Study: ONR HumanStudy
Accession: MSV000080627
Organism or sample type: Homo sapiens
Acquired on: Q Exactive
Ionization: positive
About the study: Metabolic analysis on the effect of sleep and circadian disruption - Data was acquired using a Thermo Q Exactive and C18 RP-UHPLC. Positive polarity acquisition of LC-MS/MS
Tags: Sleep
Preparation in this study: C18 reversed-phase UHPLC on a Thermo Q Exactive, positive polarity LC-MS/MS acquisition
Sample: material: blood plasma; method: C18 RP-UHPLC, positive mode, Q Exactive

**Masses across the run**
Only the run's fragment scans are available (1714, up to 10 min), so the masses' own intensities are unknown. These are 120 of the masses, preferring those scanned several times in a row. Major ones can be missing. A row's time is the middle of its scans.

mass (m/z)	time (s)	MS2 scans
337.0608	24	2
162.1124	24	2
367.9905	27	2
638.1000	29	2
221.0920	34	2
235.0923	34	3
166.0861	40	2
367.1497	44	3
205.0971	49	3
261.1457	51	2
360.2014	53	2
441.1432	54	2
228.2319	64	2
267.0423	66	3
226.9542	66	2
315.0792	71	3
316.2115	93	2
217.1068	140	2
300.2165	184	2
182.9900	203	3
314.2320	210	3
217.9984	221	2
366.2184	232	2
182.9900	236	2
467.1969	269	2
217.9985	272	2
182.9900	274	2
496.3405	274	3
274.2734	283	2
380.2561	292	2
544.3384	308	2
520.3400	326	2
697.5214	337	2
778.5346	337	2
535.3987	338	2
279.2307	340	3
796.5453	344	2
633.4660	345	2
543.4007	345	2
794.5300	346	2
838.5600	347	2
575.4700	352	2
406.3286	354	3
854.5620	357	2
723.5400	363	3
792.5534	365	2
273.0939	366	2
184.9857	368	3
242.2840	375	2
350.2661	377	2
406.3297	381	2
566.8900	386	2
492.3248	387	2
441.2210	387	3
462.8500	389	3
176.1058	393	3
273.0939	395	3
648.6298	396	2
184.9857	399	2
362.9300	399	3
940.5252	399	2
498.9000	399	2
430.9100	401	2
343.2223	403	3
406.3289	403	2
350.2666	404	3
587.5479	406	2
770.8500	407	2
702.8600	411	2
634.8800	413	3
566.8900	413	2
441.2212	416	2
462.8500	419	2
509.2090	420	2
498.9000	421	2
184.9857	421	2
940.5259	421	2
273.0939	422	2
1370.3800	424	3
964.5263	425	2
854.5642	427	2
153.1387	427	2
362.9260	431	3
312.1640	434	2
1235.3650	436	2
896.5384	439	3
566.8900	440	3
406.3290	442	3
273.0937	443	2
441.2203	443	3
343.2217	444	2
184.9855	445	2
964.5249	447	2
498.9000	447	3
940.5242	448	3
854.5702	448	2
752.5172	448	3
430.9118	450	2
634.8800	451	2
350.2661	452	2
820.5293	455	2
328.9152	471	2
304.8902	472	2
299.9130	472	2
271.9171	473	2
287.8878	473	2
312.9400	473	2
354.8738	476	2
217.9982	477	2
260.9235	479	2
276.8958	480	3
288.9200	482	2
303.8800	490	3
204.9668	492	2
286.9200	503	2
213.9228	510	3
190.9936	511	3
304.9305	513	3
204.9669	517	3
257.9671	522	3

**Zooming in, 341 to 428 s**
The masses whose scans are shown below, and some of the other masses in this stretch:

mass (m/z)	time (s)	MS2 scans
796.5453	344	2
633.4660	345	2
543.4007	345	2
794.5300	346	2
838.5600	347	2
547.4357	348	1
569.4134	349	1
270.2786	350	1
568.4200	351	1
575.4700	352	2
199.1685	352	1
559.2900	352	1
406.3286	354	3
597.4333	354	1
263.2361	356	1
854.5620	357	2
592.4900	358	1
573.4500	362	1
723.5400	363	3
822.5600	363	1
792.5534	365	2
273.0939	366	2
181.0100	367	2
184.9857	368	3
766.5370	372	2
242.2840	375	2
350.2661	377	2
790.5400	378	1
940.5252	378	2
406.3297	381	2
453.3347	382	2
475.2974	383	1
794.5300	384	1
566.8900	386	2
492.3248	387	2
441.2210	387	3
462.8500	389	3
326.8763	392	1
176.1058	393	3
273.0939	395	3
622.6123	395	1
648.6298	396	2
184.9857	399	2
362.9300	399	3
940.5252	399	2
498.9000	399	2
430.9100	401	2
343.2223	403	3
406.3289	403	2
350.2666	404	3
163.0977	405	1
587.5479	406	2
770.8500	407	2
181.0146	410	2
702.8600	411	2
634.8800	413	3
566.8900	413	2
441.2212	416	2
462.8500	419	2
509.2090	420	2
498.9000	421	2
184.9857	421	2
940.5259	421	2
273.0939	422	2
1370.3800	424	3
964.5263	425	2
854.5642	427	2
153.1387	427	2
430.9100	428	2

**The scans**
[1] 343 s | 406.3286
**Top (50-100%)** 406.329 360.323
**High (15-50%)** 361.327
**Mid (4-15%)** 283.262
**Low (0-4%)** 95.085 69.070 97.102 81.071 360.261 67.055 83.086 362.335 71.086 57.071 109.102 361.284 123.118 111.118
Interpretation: Likely formula C23H45NO3 ([M+Na]+, ion C23H45NNaO3+). This ion alone may not settle the call.
Peak formulas, by exact mass:
69.070 C5H9+
95.085 C7H11+
283.262 C18H35O2+
360.323 C22H43NNaO+
406.329 C23H45NNaO3+ (precursor)

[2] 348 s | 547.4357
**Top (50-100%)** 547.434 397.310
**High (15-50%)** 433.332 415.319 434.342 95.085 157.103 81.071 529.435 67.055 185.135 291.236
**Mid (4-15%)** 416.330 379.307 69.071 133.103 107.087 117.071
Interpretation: Tentative composition C34H59O5+.
Peak formulas, by exact mass:
67.055 C5H7+
69.071 C5H9+
81.071 C6H9+
95.085 C7H11+
107.087 C8H11+
117.071 C9H9+
415.319 C27H43O3+
433.332 C27H45O4+
547.434 C34H59O5+ (precursor)

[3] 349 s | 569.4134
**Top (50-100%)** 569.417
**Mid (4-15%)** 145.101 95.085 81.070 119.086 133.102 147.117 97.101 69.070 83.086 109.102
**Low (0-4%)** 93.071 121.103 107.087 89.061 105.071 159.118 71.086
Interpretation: Tentative composition C34H58NaO5+. This ion alone may not settle the call.
Peak formulas, by exact mass:
69.070 C5H9+
71.086 C5H11+
81.070 C6H9+
83.086 C6H11+
93.071 C7H9+
95.085 C7H11+
97.101 C7H13+
105.071 C8H9+
107.087 C8H11+
109.102 C8H13+
119.086 C9H11+
133.102 C10H13+
145.101 C11H13+
147.117 C11H15+
569.417 C34H58NaO5+ (precursor)

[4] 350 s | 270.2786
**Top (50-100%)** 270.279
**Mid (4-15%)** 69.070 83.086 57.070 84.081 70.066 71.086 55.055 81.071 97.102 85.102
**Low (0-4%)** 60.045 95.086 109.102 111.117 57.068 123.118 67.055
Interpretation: Ion formula C17H36NO+; adduct and structure open.
Peak formulas, by exact mass:
55.055 C4H7+
57.070 C4H9+
60.045 C2H6NO+
67.055 C5H7+
69.070 C5H9+
70.066 C4H8N+
71.086 C5H11+
81.071 C6H9+
83.086 C6H11+
84.081 C5H10N+
85.102 C6H13+
95.086 C7H11+
97.102 C7H13+
109.102 C8H13+
111.117 C8H15+
123.118 C9H15+
270.279 C17H36NO+ (precursor)

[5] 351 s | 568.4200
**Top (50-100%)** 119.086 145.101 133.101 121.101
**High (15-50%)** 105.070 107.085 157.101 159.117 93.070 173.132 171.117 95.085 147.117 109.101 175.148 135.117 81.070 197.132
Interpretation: Ion formula C30H59NNaO7+; adduct and structure open. This ion alone may not settle the call.
Peak formulas, by exact mass:
81.070 C6H9+
93.070 C7H9+
95.085 C7H11+
105.070 C8H9+
107.085 C8H11+
109.101 C8H13+
119.086 C9H11+
121.101 C9H13+
133.101 C10H13+
135.117 C10H15+
145.101 C11H13+
147.117 C11H15+
157.101 C12H13+
159.117 C12H15+
171.117 C13H15+
173.132 C13H17+
175.148 C13H19+
197.132 C15H17+

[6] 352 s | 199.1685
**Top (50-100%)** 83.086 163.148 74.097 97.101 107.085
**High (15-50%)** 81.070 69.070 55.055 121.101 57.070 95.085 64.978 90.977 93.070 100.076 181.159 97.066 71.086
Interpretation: Ion formula C12H23O2+; adduct and structure open.
Peak formulas, by exact mass:
55.055 C4H7+
57.070 C4H9+
69.070 C5H9+
71.086 C5H11+
81.070 C6H9+
83.086 C6H11+
93.070 C7H9+
95.085 C7H11+
97.066 C6H9O+
97.101 C7H13+
107.085 C8H11+
121.101 C9H13+
163.148 C12H19+
181.159 C12H21O+

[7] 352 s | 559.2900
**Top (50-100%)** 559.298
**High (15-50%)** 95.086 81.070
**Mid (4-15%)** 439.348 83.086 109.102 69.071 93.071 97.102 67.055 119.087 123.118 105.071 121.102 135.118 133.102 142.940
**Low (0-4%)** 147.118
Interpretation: Low-mass fragments fit 133.102 C10H13+, 123.118 C9H15+, 121.102 C9H13+, 119.087 C9H11+, 109.102 C8H13+, 105.071 C8H9+, 97.102 C7H13+, 95.086 C7H11+, 93.071 C7H9+, 83.086 C6H11+, 81.070 C6H9+, 69.071 C5H9+, 67.055 C5H7+. Formula: undetermined. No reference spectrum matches.

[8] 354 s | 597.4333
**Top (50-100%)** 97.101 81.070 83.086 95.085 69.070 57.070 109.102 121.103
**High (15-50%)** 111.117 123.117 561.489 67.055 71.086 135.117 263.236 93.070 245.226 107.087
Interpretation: Low-mass fragments fit 135.117 C10H15+, 123.117 C9H15+, 111.117 C8H15+, 109.102 C8H13+, 107.087 C8H11+, 97.101 C7H13+, 95.085 C7H11+, 93.070 C7H9+, 83.086 C6H11+, 81.070 C6H9+, 71.086 C5H11+, 69.070 C5H9+, 67.055 C5H7+, 57.070 C4H9+. Tentative formulas, best first: C34H61O8+ 0.27; C32H62NaO8+ 0.12. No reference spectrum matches.

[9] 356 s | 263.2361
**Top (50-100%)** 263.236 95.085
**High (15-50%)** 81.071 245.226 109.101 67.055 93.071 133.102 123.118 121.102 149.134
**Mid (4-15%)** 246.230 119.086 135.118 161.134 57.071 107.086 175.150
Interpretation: Ion formula C18H31O+; adduct and structure open. Likely class: Fatty Acyls.
Peak formulas, by exact mass:
57.071 C4H9+
67.055 C5H7+
81.071 C6H9+
93.071 C7H9+
95.085 C7H11+
107.086 C8H11+
109.101 C8H13+
119.086 C9H11+
121.102 C9H13+
123.118 C9H15+
133.102 C10H13+
135.118 C10H15+
245.226 C18H29+
263.236 C18H31O+ (precursor)

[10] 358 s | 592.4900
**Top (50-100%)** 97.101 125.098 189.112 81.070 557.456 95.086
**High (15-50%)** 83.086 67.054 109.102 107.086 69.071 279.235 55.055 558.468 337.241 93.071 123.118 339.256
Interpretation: Neutral losses: H2O + NH3 to 557.456. Low-mass fragments fit 123.118 C9H15+, 109.102 C8H13+, 107.086 C8H11+, 97.101 C7H13+, 95.086 C7H11+, 93.071 C7H9+, 83.086 C6H11+, 81.070 C6H9+, 69.071 C5H9+, 67.054 C5H7+, 55.055 C4H7+. Formula: undetermined. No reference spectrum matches.

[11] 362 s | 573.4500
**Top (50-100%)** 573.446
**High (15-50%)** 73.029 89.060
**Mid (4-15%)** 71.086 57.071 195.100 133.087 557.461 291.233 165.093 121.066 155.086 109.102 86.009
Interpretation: Low-mass fragments fit 155.086 C12H11+, 121.066 C8H9O+, 109.102 C8H13+, 89.060 C4H9O2+, 73.029 C3H5O2+, 71.086 C5H11+, 57.071 C4H9+. Possible markers: 89.060 (polyethylene glycol unit). Formula: undetermined. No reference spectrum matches.

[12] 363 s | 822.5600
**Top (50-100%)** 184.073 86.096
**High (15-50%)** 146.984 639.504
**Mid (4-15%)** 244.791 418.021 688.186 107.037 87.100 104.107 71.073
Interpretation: Low-mass fragments fit 104.107 C5H14NO+, 86.096 C5H12N+. Formula: undetermined. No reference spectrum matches.

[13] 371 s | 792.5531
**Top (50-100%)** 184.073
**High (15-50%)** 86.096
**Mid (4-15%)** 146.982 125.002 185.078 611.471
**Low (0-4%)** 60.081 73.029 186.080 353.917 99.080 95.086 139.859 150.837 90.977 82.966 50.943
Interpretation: Tentative composition C45H79NO8P+.
Peak formulas, by exact mass:
86.096 C5H12N+
184.073 C5H15NO4P+

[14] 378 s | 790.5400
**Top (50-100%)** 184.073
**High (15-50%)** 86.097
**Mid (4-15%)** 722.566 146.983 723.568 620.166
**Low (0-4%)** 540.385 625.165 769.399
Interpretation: Tentative composition C45H77NO8P+.
Peak formulas, by exact mass:
86.097 C5H12N+
146.983 C4H4O4P+
184.073 C5H15NO4P+

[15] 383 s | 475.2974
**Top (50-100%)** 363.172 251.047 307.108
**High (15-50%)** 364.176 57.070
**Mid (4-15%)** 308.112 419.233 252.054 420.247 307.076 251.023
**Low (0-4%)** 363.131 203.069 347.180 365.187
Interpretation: Likely formula C28H43O4P ([M+H]+, ion C28H44O4P+). Likely class: Organic phosphoric acids and derivatives.
Peak formulas, by exact mass:
57.070 C4H9+
251.047 C12H12O4P+
307.108 C16H20O4P+
363.172 C20H28O4P+
419.233 C24H36O4P+

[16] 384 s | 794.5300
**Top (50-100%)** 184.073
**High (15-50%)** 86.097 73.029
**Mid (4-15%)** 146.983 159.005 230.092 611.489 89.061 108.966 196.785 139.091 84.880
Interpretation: A weak lead: PC 36:6;O, C44H76NO9P, [M+H]+.
Peak formulas, by exact mass:
73.029 C3H5O2+
86.097 C5H12N+
146.983 C4H4O4P+
159.005 C2H8O6P+
184.073 C5H15NO4P+

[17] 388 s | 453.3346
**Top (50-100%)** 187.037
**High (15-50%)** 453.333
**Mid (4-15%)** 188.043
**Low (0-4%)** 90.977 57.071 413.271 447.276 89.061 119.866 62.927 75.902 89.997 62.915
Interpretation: Ion formula C28H46NaO3+; adduct and structure open. This ion alone may not settle the call.
Peak formulas, by exact mass:
187.037 C9H8NaO3+
453.333 C28H46NaO3+ (precursor)

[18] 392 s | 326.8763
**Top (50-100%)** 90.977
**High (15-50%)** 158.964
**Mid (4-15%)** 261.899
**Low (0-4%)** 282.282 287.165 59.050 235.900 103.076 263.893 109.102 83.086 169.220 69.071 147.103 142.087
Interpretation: Reads as salt cluster ion (C2H6O6Cl2Na4K+).

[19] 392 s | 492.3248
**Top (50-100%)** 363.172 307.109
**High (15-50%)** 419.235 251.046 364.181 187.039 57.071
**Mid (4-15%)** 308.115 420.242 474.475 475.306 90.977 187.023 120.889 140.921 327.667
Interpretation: Comes out with scan 15, and the two masses fit one molecule, C28H43O4P, as [M+H]+ there and [M+NH4]+ here. [M+NH4]+ of C28H43O4P; best candidate, uncertain: bis(2,4-ditert-butylphenyl) hydrogen phosphate, CC(C)(C)c1ccc(OP(=O)(O)Oc2ccc(C(C)(C)C)cc2C(C)(C)C)c(C(C)(C)C)c1. Likely class: Organic phosphoric acids and derivatives.
Chance of each structure for C28H43O4P [M+NH4]+:
bis(2,4-ditert-butylphenyl) hydrogen phosphate, CC(C)(C)c1ccc(OP(=O)(O)Oc2ccc(C(C)(C)C)cc2C(C)(C)C)c(C(C)(C)C)c1, p=63%
bis(2,6-ditert-butylphenyl) hydrogen phosphate, CC(C)(C)c1cccc(C(C)(C)C)c1OP(=O)(O)Oc1c(C(C)(C)C)cccc1C(C)(C)C, p=4%
bis(3,5-ditert-butylphenyl) hydrogen phosphate, CC(C)(C)c1cc(OP(=O)(O)Oc2cc(C(C)(C)C)cc(C(C)(C)C)c2)cc(C(C)(C)C)c1, p=3%
something else, p=30%
Peak formulas, by exact mass:
57.071 C4H9+
251.046 C12H12O4P+
307.109 C16H20O4P+
363.172 C20H28O4P+
419.235 C24H36O4P+

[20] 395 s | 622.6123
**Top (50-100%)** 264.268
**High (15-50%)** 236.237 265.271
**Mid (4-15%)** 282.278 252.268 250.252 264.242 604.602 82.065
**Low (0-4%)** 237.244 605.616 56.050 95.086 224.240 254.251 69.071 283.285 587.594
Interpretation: Level 3: Cer 18:1;O2/22:0 | C40H79NO3 | [M+H]+.
Peak formulas, by exact mass:
82.065 C5H8N+
236.237 C16H30N+
250.252 C17H32N+
252.268 C17H34N+
264.268 C18H34N+
282.278 C18H36NO+
604.602 C40H78NO2+

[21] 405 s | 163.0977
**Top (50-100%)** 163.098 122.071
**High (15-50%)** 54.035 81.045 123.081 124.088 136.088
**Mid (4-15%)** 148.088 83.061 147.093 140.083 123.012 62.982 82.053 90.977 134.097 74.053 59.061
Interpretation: Ion formula C8H11N4+; adduct and structure open.
Peak formulas, by exact mass:
54.035 C3H4N+
59.061 C2H7N2+
81.045 C4H5N2+
83.061 C4H7N2+
122.071 C6H8N3+
124.088 C6H10N3+
136.088 C7H10N3+
163.098 C8H11N4+ (precursor)

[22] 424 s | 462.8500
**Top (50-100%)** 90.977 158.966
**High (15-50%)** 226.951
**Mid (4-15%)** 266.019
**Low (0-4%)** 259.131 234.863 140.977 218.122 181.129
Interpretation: Reads as salt cluster ion (C4H8O10Cl2Na6K+).

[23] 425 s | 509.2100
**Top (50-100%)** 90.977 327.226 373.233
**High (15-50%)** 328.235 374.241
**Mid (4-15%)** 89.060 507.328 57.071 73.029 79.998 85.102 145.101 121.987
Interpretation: Low-mass fragments fit 145.101 C11H13+, 89.060 C4H9O2+, 85.102 C6H13+, 73.029 C3H5O2+, 57.071 C4H9+. Formula: undetermined. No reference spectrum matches.

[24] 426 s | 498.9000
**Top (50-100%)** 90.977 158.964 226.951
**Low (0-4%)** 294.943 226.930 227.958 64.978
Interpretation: Likely salt cluster ion.

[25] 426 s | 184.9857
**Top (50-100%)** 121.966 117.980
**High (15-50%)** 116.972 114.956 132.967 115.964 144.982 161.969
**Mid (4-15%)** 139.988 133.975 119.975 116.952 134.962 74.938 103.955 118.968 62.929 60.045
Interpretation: Likely inorganic or metal-containing ion.

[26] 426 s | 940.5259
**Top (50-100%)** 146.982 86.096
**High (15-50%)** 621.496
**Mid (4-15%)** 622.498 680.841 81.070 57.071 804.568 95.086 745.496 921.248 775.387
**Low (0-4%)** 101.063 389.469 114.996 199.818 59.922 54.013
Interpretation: Low-mass fragments fit 86.096 C5H12N+, 81.070 C6H9+, 57.071 C4H9+. Possible markers: 86.096 (leucine or isoleucine immonium). Formula: undetermined. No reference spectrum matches.

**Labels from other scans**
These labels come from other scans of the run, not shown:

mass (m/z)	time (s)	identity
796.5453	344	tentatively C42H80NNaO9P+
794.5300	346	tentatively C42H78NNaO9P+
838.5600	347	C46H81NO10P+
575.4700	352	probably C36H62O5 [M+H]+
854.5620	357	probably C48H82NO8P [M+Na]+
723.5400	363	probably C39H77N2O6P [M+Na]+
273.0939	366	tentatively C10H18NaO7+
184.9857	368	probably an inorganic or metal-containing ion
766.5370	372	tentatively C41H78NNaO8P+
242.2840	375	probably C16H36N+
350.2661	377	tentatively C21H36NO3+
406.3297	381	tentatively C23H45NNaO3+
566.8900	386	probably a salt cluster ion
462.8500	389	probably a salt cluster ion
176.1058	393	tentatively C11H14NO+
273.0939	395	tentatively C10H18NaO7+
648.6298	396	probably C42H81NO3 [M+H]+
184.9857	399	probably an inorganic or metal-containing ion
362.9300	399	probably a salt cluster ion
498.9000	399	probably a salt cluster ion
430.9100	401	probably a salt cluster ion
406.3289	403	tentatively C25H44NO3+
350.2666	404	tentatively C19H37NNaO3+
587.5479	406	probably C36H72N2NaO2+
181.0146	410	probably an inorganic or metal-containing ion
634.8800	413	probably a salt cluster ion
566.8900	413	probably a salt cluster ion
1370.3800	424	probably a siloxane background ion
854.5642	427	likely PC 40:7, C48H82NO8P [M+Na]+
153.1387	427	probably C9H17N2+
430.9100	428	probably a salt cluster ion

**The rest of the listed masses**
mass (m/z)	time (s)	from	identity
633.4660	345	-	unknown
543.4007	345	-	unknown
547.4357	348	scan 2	tentatively C34H59O5+
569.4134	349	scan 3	tentatively C34H58NaO5+
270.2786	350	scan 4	C17H36NO+
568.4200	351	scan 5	probably C30H59NNaO7+
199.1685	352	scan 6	C12H23O2+
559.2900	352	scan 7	unknown
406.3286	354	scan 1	probably C23H45NO3 [M+Na]+
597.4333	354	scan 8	unknown
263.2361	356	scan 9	C18H31O+
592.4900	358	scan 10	unknown
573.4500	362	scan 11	unknown
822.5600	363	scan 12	unknown
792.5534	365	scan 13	tentatively C45H79NO8P+
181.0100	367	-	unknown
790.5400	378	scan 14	tentatively C45H77NO8P+
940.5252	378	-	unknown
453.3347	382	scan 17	probably C28H46NaO3+
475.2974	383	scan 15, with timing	probably [M+H]+ of the molecule that gives 492.3248 (C28H43O4P), usually a lab contaminant
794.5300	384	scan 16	tentatively PC 36:6;O, C44H76NO9P [M+H]+
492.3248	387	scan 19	tentatively bis(2,4-ditert-butylphenyl) hydrogen phosphate, C28H43O4P [M+NH4]+, usually a lab contaminant
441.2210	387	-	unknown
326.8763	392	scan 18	probably a salt cluster ion
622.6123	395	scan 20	Cer 18:1;O2/22:0, C40H79NO3 [M+H]+
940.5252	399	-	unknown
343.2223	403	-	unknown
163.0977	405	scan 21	C8H11N4+
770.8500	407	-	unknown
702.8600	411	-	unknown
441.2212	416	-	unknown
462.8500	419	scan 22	probably a salt cluster ion
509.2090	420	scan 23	unknown
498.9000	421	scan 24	probably a salt cluster ion
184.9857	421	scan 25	probably an inorganic or metal-containing ion
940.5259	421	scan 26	unknown
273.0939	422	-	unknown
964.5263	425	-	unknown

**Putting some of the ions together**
- At 387 s, 2 masses probably come from one molecule, tentatively bis(2,4-ditert-butylphenyl) hydrogen phosphate (C28H43O4P), usually a lab contaminant: 492.3248 [M+NH4]+ and 475.2974 [M+H]+.